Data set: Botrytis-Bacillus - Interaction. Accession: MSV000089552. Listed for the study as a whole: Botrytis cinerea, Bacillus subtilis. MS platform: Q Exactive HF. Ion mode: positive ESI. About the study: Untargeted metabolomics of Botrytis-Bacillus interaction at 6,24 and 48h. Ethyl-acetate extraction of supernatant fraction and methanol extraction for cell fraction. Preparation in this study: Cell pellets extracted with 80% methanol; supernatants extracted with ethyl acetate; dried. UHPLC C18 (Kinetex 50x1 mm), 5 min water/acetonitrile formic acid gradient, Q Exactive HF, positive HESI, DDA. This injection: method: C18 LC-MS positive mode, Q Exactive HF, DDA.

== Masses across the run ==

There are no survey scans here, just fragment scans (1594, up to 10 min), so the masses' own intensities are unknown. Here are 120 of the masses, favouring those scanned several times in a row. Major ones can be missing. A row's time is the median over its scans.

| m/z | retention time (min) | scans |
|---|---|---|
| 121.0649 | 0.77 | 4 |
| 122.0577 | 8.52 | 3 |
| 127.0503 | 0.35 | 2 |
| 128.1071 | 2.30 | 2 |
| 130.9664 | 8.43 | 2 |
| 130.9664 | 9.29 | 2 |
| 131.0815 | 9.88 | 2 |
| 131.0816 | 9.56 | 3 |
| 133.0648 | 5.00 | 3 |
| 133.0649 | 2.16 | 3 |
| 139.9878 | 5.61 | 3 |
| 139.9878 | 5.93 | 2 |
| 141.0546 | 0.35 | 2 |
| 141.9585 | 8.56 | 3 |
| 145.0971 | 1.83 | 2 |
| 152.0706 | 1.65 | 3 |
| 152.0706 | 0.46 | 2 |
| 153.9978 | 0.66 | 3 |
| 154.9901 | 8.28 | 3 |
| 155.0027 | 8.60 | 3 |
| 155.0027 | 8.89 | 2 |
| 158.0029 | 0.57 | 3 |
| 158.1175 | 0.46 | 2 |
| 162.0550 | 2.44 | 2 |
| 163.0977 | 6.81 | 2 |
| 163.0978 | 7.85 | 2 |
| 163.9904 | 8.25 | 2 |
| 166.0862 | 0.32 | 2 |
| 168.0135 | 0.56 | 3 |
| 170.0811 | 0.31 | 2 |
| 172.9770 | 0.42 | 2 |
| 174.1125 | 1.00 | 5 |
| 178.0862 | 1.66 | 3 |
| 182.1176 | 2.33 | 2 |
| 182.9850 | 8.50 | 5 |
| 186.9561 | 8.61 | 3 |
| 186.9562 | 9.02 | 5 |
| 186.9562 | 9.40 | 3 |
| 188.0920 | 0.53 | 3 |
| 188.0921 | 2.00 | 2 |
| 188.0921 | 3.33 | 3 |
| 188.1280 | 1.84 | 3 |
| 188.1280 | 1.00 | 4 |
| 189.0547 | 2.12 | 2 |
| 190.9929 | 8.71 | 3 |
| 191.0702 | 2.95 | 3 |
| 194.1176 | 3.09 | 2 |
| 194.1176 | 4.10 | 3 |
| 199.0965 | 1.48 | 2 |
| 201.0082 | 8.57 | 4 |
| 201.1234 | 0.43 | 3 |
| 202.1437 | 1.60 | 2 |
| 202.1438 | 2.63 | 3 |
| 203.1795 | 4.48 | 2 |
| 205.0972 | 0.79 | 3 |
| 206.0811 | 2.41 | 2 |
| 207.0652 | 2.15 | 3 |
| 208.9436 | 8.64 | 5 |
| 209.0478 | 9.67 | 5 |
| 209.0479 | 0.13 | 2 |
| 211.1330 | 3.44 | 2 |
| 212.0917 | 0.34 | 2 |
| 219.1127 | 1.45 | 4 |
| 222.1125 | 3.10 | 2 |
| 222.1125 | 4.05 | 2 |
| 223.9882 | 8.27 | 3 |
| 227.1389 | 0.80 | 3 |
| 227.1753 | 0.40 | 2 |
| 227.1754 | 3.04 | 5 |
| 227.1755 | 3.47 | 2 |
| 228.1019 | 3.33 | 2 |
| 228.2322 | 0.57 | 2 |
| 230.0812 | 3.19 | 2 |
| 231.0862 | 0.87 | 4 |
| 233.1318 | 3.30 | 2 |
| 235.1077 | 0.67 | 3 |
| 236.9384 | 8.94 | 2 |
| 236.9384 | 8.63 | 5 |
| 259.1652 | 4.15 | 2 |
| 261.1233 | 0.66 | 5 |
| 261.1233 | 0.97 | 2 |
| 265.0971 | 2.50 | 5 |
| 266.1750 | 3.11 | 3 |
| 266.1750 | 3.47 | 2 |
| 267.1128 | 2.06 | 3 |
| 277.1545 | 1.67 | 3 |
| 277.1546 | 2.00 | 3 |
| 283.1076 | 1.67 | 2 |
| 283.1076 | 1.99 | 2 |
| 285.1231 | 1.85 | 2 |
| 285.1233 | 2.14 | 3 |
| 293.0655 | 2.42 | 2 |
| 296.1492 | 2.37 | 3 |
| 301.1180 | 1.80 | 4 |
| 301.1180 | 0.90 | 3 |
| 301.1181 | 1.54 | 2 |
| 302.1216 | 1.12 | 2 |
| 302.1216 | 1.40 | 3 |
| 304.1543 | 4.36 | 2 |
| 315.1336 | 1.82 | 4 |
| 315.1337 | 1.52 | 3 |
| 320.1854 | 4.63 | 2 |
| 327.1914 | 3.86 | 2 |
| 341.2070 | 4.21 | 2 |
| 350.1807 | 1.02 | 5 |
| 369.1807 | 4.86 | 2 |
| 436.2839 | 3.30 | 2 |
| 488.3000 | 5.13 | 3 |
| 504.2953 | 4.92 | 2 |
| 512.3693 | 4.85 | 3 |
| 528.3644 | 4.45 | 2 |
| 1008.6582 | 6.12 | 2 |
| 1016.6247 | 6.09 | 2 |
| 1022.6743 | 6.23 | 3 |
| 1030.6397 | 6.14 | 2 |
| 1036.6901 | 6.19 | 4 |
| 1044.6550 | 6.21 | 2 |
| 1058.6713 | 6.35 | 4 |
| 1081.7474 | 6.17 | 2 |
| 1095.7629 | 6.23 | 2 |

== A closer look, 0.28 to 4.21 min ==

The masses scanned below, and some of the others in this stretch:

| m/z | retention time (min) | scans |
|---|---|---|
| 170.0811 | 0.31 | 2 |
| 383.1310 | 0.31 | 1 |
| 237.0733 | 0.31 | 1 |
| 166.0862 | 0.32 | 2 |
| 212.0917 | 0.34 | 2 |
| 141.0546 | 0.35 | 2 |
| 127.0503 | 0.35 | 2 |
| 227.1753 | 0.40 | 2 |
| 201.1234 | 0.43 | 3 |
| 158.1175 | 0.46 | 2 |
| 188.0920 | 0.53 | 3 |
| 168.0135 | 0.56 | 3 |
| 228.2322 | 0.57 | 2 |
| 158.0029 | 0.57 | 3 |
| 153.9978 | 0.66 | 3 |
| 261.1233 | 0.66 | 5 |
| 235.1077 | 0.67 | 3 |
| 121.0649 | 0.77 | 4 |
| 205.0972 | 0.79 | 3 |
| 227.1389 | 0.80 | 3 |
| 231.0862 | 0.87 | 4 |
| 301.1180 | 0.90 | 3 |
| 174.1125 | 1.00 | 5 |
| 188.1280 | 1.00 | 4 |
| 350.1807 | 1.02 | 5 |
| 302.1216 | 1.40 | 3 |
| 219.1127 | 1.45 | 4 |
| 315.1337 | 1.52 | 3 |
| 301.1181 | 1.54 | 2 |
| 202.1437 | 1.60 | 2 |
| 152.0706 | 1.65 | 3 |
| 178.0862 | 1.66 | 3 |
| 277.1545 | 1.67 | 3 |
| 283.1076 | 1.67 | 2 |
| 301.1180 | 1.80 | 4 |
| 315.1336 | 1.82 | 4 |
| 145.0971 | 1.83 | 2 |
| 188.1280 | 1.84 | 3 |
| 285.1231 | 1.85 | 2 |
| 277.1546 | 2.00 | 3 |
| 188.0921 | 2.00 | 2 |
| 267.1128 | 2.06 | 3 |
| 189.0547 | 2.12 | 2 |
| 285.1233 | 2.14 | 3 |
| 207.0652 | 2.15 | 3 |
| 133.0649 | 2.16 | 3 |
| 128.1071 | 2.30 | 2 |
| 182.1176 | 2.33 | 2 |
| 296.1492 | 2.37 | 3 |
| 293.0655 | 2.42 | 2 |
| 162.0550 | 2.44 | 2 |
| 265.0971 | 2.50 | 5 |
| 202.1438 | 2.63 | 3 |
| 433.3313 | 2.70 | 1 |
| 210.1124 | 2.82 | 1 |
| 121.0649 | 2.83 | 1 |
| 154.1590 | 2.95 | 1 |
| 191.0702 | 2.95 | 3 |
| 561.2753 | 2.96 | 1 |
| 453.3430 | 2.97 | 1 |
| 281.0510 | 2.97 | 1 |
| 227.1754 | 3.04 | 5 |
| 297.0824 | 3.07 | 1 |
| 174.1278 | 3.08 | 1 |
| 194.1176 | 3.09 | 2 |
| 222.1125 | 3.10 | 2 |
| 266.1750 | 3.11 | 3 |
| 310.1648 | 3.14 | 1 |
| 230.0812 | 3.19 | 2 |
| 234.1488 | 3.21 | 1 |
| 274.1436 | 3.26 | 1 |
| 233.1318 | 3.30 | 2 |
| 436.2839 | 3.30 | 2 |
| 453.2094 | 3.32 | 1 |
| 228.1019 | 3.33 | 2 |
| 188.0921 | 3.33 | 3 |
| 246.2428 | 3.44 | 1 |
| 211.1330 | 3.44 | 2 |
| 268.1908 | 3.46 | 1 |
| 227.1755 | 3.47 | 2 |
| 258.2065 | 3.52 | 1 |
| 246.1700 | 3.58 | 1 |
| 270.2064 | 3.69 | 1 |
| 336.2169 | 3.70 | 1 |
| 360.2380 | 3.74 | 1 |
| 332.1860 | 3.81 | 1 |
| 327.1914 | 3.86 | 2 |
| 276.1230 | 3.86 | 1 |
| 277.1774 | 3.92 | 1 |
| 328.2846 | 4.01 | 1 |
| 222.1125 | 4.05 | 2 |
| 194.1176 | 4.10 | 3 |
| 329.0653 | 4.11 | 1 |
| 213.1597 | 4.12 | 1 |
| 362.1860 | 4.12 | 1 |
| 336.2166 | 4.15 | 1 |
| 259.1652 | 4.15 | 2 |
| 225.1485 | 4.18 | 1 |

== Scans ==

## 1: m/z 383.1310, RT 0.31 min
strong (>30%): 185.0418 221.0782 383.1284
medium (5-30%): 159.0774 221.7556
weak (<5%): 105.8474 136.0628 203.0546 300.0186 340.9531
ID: Ion formula probably C16H24NaO9+. This spectrum alone may not be enough to confirm it.
Assigned peaks:
  159.0774: C9H12NaO+
  185.0418: C6H10NaO5+ loss of C10H14O4
  203.0546: C8H11O6+ loss of C8H13NaO3
  221.0782: C10H14NaO4+ loss of C6H10O5
  383.1284: C16H24NaO9+ precursor

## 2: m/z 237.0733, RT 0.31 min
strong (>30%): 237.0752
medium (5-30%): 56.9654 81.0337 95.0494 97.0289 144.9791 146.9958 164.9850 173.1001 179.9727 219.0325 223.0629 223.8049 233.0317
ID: Ion formula probably C10H14NaO5+. May be an in-source fragment.

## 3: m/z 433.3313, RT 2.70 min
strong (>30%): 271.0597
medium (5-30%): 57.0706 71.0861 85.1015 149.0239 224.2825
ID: Ion formula C27H45O4+; adduct and structure open. Some main peaks are unassigned, so the spectrum may be mixed.

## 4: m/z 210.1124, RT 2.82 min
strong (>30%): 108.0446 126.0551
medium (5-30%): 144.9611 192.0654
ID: Likely formula C11H15NO3 ([M+H]+, ion C11H16NO3+).
Assigned peaks:
  108.0446: C6H6NO+ loss of C5H10O2
  126.0551: C6H8NO2+ loss of C5H8O

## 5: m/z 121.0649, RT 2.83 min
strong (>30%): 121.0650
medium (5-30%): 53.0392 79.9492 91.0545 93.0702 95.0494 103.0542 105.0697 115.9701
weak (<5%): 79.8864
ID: Ion formula C8H9O+; adduct and structure open.
Assigned peaks:
  53.0392: C4H5+ loss of C4H4O
  91.0545: C7H7+ loss of CH2O
  93.0702: C7H9+ loss of CO
  95.0494: C6H7O+ loss of C2H2
  103.0542: C8H7+ loss of H2O
  121.0650: C8H9O+ precursor

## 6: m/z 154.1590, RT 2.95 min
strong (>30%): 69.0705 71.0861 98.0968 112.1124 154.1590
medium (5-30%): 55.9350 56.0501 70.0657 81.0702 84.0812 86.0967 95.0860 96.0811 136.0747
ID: Ion formula C10H20N+; adduct and structure open.
Assigned peaks:
  56.0501: C3H6N+ loss of C7H14
  69.0705: C5H9+ loss of C5H11N
  70.0657: C4H8N+ loss of C6H12
  71.0861: C5H11+ loss of C5H9N
  81.0702: C6H9+ loss of C4H11N
  84.0812: C5H10N+ loss of C5H10
  86.0967: C5H12N+ loss of C5H8
  95.0860: C7H11+ loss of C3H9N
  96.0811: C6H10N+ loss of C4H10
  98.0968: C6H12N+ loss of C4H8
  112.1124: C7H14N+ loss of C3H6
  154.1590: C10H20N+ precursor

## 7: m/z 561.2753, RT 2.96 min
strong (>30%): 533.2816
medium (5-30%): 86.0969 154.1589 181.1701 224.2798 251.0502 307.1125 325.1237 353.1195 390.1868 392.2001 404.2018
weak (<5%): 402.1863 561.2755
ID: Neutral losses: CO to 533.2816. Candidate ion formulas, none certain: C36H37N2O4+ 0.67. If right, neutral C36H36N2O4, [M+H]+. If C36H37N2O4+: fragment formulas: 533.2816 C35H37N2O3+, 404.2018 C29H26NO+, 402.1863 C29H24NO+, 392.2001 C28H26NO+, 390.1868 C28H24NO+, 325.1237 C23H17O2+, 307.1125 C23H15O+, 181.1701 C11H21N2+, 154.1589 C10H20N+, 86.0969 C5H12N+. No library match.

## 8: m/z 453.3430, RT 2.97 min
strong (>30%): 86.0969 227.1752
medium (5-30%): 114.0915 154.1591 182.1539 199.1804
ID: Ion formula C24H45N4O4+; adduct and structure open. Class: Carboxylic acids and derivatives.
Assigned peaks:
  86.0969: C5H12N+
  114.0915: C6H12NO+
  154.1591: C10H20N+
  182.1539: C11H20NO+
  199.1804: C11H23N2O+
  227.1752: C12H23N2O2+

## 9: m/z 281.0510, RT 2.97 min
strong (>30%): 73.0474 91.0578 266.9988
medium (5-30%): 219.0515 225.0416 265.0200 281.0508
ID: Reads as siloxane background ion.

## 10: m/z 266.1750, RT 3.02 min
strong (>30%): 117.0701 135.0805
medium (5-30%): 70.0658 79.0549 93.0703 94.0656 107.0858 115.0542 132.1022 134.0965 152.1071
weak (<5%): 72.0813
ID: Ion formula C15H24NO3+; adduct and structure open.
Assigned peaks:
  70.0658: C4H8N+ loss of C11H16O3
  72.0813: C4H10N+ loss of C11H14O3
  79.0549: C6H7+ loss of C9H17NO3
  93.0703: C7H9+ loss of C8H15NO3
  94.0656: C6H8N+ loss of C9H16O3
  107.0858: C8H11+ loss of C7H13NO3
  115.0542: C9H7+
  117.0701: C9H9+ loss of C6H15NO3
  132.1022: C6H14NO2+ loss of C9H10O
  134.0965: C9H12N+ loss of C6H12O3
  135.0805: C9H11O+ loss of C6H13NO2
  152.1071: C9H14NO+ loss of C6H10O2

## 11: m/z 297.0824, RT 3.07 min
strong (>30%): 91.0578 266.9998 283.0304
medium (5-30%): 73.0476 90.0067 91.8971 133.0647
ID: Reads as metal adduct ion.

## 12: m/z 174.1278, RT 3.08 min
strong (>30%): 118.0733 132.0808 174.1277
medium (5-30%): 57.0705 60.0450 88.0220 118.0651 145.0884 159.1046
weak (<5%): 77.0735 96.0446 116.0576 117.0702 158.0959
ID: Ion formula C12H16N+; adduct and structure open.
Assigned peaks:
  57.0705: C4H9+ loss of C8H7N
  117.0702: C9H9+ loss of C3H7N
  118.0651: C8H8N+ loss of C4H8
  132.0808: C9H10N+ loss of C3H6
  145.0884: C10H11N+•
  158.0959: C11H12N+ loss of CH4
  159.1046: C11H13N+•
  174.1277: C12H16N+ precursor

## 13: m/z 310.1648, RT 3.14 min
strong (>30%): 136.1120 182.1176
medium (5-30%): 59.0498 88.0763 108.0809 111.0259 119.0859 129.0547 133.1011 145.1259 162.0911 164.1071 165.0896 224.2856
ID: Ion formula C16H24NO5+; adduct and structure open.
Assigned peaks:
  59.0498: C3H7O+
  88.0763: C4H10NO+
  108.0809: C7H10N+
  119.0859: C9H11+ loss of C7H13NO5
  129.0547: C6H9O3+ loss of C10H15NO2
  133.1011: C10H13+ loss of C6H11NO5
  136.1120: C9H14N+ loss of C7H10O5
  162.0911: C10H12NO+ loss of C6H12O4
  164.1071: C10H14NO+ loss of C6H10O4
  182.1176: C10H16NO2+ loss of C6H8O3

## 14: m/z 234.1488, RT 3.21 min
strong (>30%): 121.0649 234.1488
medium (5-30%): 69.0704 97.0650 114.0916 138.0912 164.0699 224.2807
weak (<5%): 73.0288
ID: Ion formula C14H20NO2+; adduct and structure open.
Assigned peaks:
  69.0704: C5H9+ loss of C9H11NO2
  73.0288: C3H5O2+ loss of C11H15N
  97.0650: C6H9O+ loss of C8H11NO
  114.0916: C6H12NO+ loss of C8H8O
  121.0649: C8H9O+ loss of C6H11NO
  138.0912: C8H12NO+ loss of C6H8O
  164.0699: C9H10NO2+ loss of C5H10
  234.1488: C14H20NO2+ precursor

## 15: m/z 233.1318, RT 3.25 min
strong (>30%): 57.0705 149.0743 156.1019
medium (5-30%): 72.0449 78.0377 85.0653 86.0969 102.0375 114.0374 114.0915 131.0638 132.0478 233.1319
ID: Likely formula C10H20N2O2S ([M+H]+, ion C10H21N2O2S+). Class: Carboxylic acids and derivatives.
Candidates for C10H20N2O2S [M+H]+, with the chance of each:
  CCC(C)C(=O)NCCC(=O)NCCS (in silico): 15%
  other: 85%
Assigned peaks:
  57.0705: C4H9+ loss of C6H12N2O2S
  72.0449: C3H6NO+ loss of C7H15NOS
  78.0377: C2H8NS+ loss of C8H13NO2
  85.0653: C5H9O+ loss of C5H12N2OS
  86.0969: C5H12N+ loss of C5H9NO2S
  102.0375: C4H8NS+ loss of C6H13NO2
  114.0374: C5H8NS+ loss of C5H13NO2
  114.0915: C6H12NO+ loss of C4H9NOS
  131.0638: C5H11N2S+ loss of C5H10O2
  132.0478: C5H10NOS+ loss of C5H11NO
  149.0743: C5H13N2OS+ loss of C5H8O
  156.1019: C8H14NO2+ loss of C2H7NS
  233.1319: C10H21N2O2S+ precursor

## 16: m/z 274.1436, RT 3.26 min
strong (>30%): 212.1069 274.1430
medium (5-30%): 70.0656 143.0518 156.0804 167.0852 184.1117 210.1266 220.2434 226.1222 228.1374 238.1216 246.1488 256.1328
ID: Ion formula C16H20NO3+; adduct and structure open.
Assigned peaks:
  70.0656: C4H8N+
  156.0804: C11H10N+ loss of C5H10O3
  167.0852: C13H11+ loss of C3H9NO3
  184.1117: C13H14N+ loss of C3H6O3
  212.1069: C14H14NO+ loss of C2H6O2
  226.1222: C15H16NO+ loss of CH4O2
  246.1488: C15H20NO2+ loss of CO
  256.1328: C16H18NO2+ loss of H2O
  274.1430: C16H20NO3+ precursor

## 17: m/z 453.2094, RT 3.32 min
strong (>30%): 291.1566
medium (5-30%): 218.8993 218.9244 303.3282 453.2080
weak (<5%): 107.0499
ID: Ion formula probably C21H34NaO9+.
Assigned peaks:
  107.0499: C7H7O+
  291.1566: C15H24NaO4+ loss of C6H10O5
  453.2080: C21H34NaO9+ precursor

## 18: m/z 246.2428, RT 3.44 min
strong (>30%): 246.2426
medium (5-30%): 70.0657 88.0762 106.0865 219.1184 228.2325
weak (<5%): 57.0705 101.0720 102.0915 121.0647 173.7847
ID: Likely formula C14H31NO2 ([M+H]+, ion C14H32NO2+).
Candidates, with the chance of each:
  2-[decyl(2-hydroxyethyl)amino]ethanol, CCCCCCCCCCN(CCO)CCO as [M+H]+: 43%
  Myristic acid, CCCCCCCCCCCCCC(=O)O as [M+NH4]+: 32%
  other: 25%
Assigned peaks:
  57.0705: C4H9+ loss of C10H23NO2
  70.0657: C4H8N+
  88.0762: C4H10NO+ loss of C10H22O
  102.0915: C5H12NO+ loss of C9H20O
  106.0865: C4H12NO2+ loss of C10H20
  228.2325: C14H30NO+ loss of H2O
  246.2426: C14H32NO2+ precursor

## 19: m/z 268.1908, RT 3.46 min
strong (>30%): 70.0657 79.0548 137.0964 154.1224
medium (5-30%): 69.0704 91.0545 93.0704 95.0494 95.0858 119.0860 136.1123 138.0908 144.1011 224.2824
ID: Ion formula C15H26NO3+; adduct and structure open.
Assigned peaks:
  69.0704: C5H9+ loss of C10H17NO3
  70.0657: C4H8N+ loss of C11H18O3
  79.0548: C6H7+ loss of C9H19NO3
  91.0545: C7H7+ loss of C8H19NO3
  93.0704: C7H9+ loss of C8H17NO3
  95.0494: C6H7O+ loss of C9H19NO2
  95.0858: C7H11+ loss of C8H15NO3
  119.0860: C9H11+ loss of C6H15NO3
  136.1123: C9H14N+ loss of C6H12O3
  137.0964: C9H13O+ loss of C6H13NO2
  138.0908: C8H12NO+ loss of C7H14O2
  154.1224: C9H16NO+ loss of C6H10O2

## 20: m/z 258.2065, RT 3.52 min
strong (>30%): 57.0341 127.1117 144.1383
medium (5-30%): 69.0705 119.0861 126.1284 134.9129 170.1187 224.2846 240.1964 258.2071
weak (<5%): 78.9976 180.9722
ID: Likely formula C14H27NO3 ([M+H]+, ion C14H28NO3+).
Assigned peaks:
  57.0341: C3H5O+
  69.0705: C5H9+ loss of C9H19NO3
  119.0861: C9H11+
  126.1284: C8H16N+ loss of C6H12O3
  127.1117: C8H15O+ loss of C6H13NO2
  144.1383: C8H18NO+ loss of C6H10O2
  170.1187: C9H16NO2+ loss of C5H12O
  240.1964: C14H26NO2+ loss of H2O
  258.2071: C14H28NO3+ precursor

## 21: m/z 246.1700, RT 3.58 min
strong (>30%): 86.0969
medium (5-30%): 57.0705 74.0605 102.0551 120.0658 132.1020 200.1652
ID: Ion formula C12H24NO4+; adduct and structure open. Class: Carboxylic acids and derivatives.
Assigned peaks:
  57.0705: C4H9+ loss of C8H15NO4
  74.0605: C3H8NO+ loss of C9H16O3
  86.0969: C5H12N+ loss of C7H12O4
  102.0551: C4H8NO2+ loss of C8H16O2
  120.0658: C4H10NO3+ loss of C8H14O
  132.1020: C6H14NO2+ loss of C6H10O2
  200.1652: C11H22NO2+ loss of CH2O2

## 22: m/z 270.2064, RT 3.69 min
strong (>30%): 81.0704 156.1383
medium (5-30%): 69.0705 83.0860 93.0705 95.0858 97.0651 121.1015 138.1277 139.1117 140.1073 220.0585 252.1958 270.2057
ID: Likely formula C15H27NO3 ([M+H]+, ion C15H28NO3+).
Assigned peaks:
  69.0705: C5H9+
  81.0704: C6H9+ loss of C9H19NO3
  83.0860: C6H11+ loss of C9H17NO3
  93.0705: C7H9+ loss of C8H19NO3
  95.0858: C7H11+ loss of C8H17NO3
  97.0651: C6H9O+ loss of C9H19NO2
  121.1015: C9H13+ loss of C6H15NO3
  138.1277: C9H16N+ loss of C6H12O3
  139.1117: C9H15O+ loss of C6H13NO2
  140.1073: C8H14NO+ loss of C7H14O2
  156.1383: C9H18NO+ loss of C6H10O2
  252.1958: C15H26NO2+ loss of H2O
  270.2057: C15H28NO3+ precursor

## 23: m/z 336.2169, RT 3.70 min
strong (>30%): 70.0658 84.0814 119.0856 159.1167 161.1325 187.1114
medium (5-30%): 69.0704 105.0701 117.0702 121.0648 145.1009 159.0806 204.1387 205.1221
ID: Ion formula C19H30NO4+; adduct and structure open.
Assigned peaks:
  69.0704: C5H9+
  70.0658: C4H8N+
  84.0814: C5H10N+
  105.0701: C8H9+
  117.0702: C9H9+
  119.0856: C9H11+
  121.0648: C8H9O+
  145.1009: C11H13+ loss of C8H17NO4
  159.0806: C11H11O+ loss of C8H19NO3
  159.1167: C12H15+ loss of C7H15NO4
  161.1325: C12H17+ loss of C7H13NO4
  187.1114: C13H15O+ loss of C6H15NO3
  204.1387: C13H18NO+ loss of C6H12O3
  205.1221: C13H17O2+ loss of C6H13NO2

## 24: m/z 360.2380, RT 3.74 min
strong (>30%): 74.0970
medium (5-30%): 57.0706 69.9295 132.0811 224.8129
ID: Ion formula probably C18H34NO6+. This scan alone may not settle the call.
Assigned peaks:
  57.0706: C4H9+
  74.0970: C4H12N+
  132.0811: C9H10N+

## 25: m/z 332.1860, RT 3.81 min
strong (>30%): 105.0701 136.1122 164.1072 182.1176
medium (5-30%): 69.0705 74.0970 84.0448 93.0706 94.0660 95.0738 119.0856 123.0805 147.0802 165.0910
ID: Ion formula C19H26NO4+; adduct and structure open.
Assigned peaks:
  69.0705: C5H9+
  74.0970: C4H12N+
  84.0448: C4H6NO+
  93.0706: C7H9+
  94.0660: C6H8N+
  105.0701: C8H9+
  119.0856: C9H11+
  123.0805: C8H11O+
  136.1122: C9H14N+ loss of C10H12O4
  147.0802: C10H11O+ loss of C9H15NO3
  164.1072: C10H14NO+ loss of C9H12O3
  165.0910: C10H13O2+ loss of C9H13NO2
  182.1176: C10H16NO2+ loss of C9H10O2

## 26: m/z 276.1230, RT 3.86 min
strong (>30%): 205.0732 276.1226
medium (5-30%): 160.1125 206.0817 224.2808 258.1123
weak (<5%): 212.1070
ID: Likely formula C15H17NO4 ([M+H]+, ion C15H18NO4+).
Assigned peaks:
  160.1125: C11H14N+ loss of C4H4O4
  205.0732: C11H11NO3+•
  206.0817: C11H12NO3+ loss of C4H6O
  212.1070: C14H14NO+ loss of CH2O2 + H2O
  258.1123: C15H16NO3+ loss of H2O
  276.1226: C15H18NO4+ precursor

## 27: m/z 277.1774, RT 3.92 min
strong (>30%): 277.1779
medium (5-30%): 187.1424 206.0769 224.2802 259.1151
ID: Ion formula probably C15H26NaO3+. This scan alone may not settle the call.

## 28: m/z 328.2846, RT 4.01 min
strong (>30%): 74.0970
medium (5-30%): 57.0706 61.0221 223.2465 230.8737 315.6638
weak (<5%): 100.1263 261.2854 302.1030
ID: Ion formula C19H38NO3+; adduct and structure open.
Assigned peaks:
  57.0706: C4H9+
  74.0970: C4H12N+

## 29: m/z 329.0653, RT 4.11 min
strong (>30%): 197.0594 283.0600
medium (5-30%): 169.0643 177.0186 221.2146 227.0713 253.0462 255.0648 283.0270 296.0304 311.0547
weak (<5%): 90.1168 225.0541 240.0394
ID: Likely formula C17H12O7 ([M+H]+, ion C17H13O7+).
Assigned peaks:
  169.0643: C12H9O+ loss of C5H4O6
  177.0186: C9H5O4+ loss of C8H8O3
  197.0594: C13H9O2+ loss of C4H4O5
  225.0541: C14H9O3+ loss of C3H4O4
  227.0713: C14H11O3+ loss of C3H2O4
  255.0648: C15H11O4+ loss of C2H2O3
  283.0600: C16H11O5+ loss of CH2O2
  311.0547: C17H11O6+ loss of H2O

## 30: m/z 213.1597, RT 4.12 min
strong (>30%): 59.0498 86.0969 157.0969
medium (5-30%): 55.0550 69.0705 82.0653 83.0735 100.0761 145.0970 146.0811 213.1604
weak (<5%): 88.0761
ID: Ion formula C11H21N2O2+; adduct and structure open.
Assigned peaks:
  55.0550: C4H7+ loss of C7H14N2O2
  59.0498: C3H7O+ loss of C8H14N2O
  69.0705: C5H9+ loss of C6H12N2O2
  82.0653: C5H8N+ loss of C6H13NO2
  86.0969: C5H12N+ loss of C6H9NO2
  88.0761: C4H10NO+ loss of C7H11NO
  100.0761: C5H10NO+ loss of C6H11NO
  145.0970: C6H13N2O2+ loss of C5H8
  157.0969: C7H13N2O2+ loss of C4H8
  213.1604: C11H21N2O2+ precursor

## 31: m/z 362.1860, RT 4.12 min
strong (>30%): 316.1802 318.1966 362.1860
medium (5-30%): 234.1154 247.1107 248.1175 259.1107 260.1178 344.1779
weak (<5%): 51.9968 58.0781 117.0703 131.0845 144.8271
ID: Likely formula C22H23N3O2 ([M+H]+, ion C22H24N3O2+). Class: Carboxylic acids and derivatives.
Candidates for C22H23N3O2 [M+H]+, with the chance of each:
  CC(C)CC(Nc1cnc(-c2ccccc2)c(-c2ccccc2)n1)C(=O)O (in silico): 14%
  2-[[6-(4-phenylphenyl)pyrimidin-4-yl]amino]hexanoic acid, CCCCC(Nc1cc(-c2ccc(-c3ccccc3)cc2)ncn1)C(=O)O: 4%
  other: 82%
Assigned peaks:
  117.0703: C9H9+
  234.1154: C16H14N2+•
  247.1107: C16H13N3+•
  259.1107: C17H13N3+•
  260.1178: C17H14N3+ loss of C5H10O2
  316.1802: C21H22N3+ loss of CH2O2
  318.1966: C21H24N3+ loss of CO2
  362.1860: C22H24N3O2+ precursor

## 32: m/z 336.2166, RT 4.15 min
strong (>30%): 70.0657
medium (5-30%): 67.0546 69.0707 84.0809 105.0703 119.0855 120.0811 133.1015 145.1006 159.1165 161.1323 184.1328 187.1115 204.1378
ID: Ion formula C19H30NO4+; adduct and structure open.
Assigned peaks:
  67.0546: C5H7+
  69.0707: C5H9+
  70.0657: C4H8N+
  84.0809: C5H10N+
  105.0703: C8H9+
  119.0855: C9H11+
  120.0811: C8H10N+
  133.1015: C10H13+
  145.1006: C11H13+ loss of C8H17NO4
  159.1165: C12H15+ loss of C7H15NO4
  161.1323: C12H17+ loss of C7H13NO4
  184.1328: C10H18NO2+ loss of C9H12O2
  187.1115: C13H15O+ loss of C6H15NO3
  204.1378: C13H18NO+ loss of C6H12O3

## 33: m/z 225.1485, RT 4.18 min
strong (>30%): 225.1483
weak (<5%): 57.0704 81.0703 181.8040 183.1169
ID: Ion formula C13H21O3+; adduct and structure open.
Candidates for C13H20O3 [M+H]+, with the chance of each:
  Nipyrone A, CCC(C)CC(C)c1cc(O)c(C)c(=O)o1: 12%
  Conexipyrone C, CCC(C)CCc1oc(=O)c(C)c(O)c1C: 5%
  2,2-dimethylpropanoyl (4Z,6E)-octa-4,6-dienoate, CC=CC=CCCC(=O)OC(=O)C(C)(C)C: 5%
  other: 78%
Assigned peaks:
  57.0704: C4H9+ loss of C9H12O3
  81.0703: C6H9+ loss of C7H12O3
  225.1483: C13H21O3+ precursor

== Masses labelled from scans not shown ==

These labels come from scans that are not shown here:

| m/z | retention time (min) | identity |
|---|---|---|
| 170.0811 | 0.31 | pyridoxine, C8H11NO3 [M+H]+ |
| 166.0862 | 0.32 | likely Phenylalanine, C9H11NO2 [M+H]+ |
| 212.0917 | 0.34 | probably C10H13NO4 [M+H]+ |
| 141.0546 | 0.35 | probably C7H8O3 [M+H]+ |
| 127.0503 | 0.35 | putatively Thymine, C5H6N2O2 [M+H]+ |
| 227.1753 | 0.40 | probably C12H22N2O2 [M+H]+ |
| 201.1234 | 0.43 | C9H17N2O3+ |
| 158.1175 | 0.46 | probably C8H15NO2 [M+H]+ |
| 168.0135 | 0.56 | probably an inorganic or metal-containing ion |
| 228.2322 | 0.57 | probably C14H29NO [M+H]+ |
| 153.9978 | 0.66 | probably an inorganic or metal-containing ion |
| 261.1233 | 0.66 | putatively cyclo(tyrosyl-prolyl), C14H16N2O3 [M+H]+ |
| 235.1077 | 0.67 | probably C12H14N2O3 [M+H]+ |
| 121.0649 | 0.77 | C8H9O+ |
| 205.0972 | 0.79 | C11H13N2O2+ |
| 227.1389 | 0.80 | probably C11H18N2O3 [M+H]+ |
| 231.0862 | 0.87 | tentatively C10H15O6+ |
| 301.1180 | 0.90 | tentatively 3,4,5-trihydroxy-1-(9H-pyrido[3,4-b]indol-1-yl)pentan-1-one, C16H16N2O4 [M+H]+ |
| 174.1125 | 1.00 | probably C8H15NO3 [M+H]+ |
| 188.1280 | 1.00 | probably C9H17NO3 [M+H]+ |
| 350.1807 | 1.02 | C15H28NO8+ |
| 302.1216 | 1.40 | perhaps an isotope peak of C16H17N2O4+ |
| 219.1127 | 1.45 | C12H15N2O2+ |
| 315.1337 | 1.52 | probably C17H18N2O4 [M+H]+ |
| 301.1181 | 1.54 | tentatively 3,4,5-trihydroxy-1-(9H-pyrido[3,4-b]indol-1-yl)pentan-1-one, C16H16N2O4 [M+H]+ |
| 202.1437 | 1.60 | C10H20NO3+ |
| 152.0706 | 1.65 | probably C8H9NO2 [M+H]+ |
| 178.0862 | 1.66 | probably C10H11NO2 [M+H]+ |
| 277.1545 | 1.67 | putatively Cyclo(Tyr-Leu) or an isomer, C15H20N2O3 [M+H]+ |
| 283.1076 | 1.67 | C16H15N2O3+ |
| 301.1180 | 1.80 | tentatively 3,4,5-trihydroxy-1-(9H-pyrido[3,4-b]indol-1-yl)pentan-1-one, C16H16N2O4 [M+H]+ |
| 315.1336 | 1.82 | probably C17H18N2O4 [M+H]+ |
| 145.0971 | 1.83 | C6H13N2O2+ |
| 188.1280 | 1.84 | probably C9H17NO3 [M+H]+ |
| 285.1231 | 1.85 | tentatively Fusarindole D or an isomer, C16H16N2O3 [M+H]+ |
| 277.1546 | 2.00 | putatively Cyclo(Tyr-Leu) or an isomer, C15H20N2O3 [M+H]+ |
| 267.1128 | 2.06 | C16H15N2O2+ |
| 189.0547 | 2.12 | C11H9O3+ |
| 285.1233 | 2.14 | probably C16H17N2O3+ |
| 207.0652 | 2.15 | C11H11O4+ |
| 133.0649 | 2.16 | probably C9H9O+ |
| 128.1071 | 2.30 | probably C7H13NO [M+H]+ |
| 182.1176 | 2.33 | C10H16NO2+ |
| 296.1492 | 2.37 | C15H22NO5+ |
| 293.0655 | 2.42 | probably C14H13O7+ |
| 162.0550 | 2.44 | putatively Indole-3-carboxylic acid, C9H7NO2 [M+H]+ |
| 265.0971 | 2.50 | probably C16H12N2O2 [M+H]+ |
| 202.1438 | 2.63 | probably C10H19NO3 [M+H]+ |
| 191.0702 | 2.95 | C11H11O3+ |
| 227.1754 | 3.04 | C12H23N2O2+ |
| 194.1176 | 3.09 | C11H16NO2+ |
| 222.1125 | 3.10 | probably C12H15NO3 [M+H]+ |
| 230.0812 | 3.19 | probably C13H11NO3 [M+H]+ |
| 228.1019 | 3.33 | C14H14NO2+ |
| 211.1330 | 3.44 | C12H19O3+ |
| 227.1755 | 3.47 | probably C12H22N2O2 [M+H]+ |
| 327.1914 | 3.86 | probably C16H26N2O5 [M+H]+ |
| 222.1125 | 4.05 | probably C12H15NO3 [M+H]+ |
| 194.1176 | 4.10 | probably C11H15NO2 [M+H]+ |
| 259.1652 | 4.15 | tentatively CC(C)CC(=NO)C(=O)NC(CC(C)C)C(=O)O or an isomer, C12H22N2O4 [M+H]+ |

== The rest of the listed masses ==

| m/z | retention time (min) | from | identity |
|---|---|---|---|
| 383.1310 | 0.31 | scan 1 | tentatively C16H24NaO9+ |
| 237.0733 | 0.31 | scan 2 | tentatively C10H14NaO5+ |
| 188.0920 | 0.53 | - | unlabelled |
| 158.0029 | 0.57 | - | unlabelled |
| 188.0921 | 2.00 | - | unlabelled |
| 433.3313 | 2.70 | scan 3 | probably C27H45O4+ (the spectrum may be mixed) |
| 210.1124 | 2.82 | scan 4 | probably C11H15NO3 [M+H]+ |
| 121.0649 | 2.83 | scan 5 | C8H9O+ |
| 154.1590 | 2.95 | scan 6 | C10H20N+ |
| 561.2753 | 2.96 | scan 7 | unlabelled |
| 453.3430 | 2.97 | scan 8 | C24H45N4O4+ |
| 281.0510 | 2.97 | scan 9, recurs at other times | probably a siloxane background ion (perhaps background, or a peak's tail) |
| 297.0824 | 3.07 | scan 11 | probably a metal adduct ion |
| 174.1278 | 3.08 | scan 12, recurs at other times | C12H16N+ (perhaps background, or a peak's tail) |
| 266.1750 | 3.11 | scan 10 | C15H24NO3+ |
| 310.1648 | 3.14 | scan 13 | C16H24NO5+ |
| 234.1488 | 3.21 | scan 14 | C14H20NO2+ |
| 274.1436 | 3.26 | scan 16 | C16H20NO3+ |
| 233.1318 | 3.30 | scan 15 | probably C10H20N2O2S [M+H]+ |
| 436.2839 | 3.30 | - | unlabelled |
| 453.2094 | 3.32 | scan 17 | tentatively C21H34NaO9+ |
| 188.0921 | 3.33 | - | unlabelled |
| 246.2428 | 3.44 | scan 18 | probably C14H31NO2 [M+H]+ |
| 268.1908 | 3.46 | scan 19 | C15H26NO3+ |
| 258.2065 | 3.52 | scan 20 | probably C14H27NO3 [M+H]+ |
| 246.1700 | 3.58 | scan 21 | C12H24NO4+ |
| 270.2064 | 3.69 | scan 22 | probably C15H27NO3 [M+H]+ |
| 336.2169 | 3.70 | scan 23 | C19H30NO4+ |
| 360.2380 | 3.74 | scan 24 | tentatively C18H34NO6+ |
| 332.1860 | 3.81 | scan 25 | C19H26NO4+ |
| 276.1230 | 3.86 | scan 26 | probably C15H17NO4 [M+H]+ |
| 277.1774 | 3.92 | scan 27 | tentatively C15H26NaO3+ |
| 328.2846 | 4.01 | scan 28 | C19H38NO3+ |
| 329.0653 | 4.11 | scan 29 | probably C17H12O7 [M+H]+ |
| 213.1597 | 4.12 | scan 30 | C11H21N2O2+ |
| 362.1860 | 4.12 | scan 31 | probably C22H23N3O2 [M+H]+ |
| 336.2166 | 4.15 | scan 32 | C19H30NO4+ |
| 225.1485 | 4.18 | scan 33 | C13H21O3+ |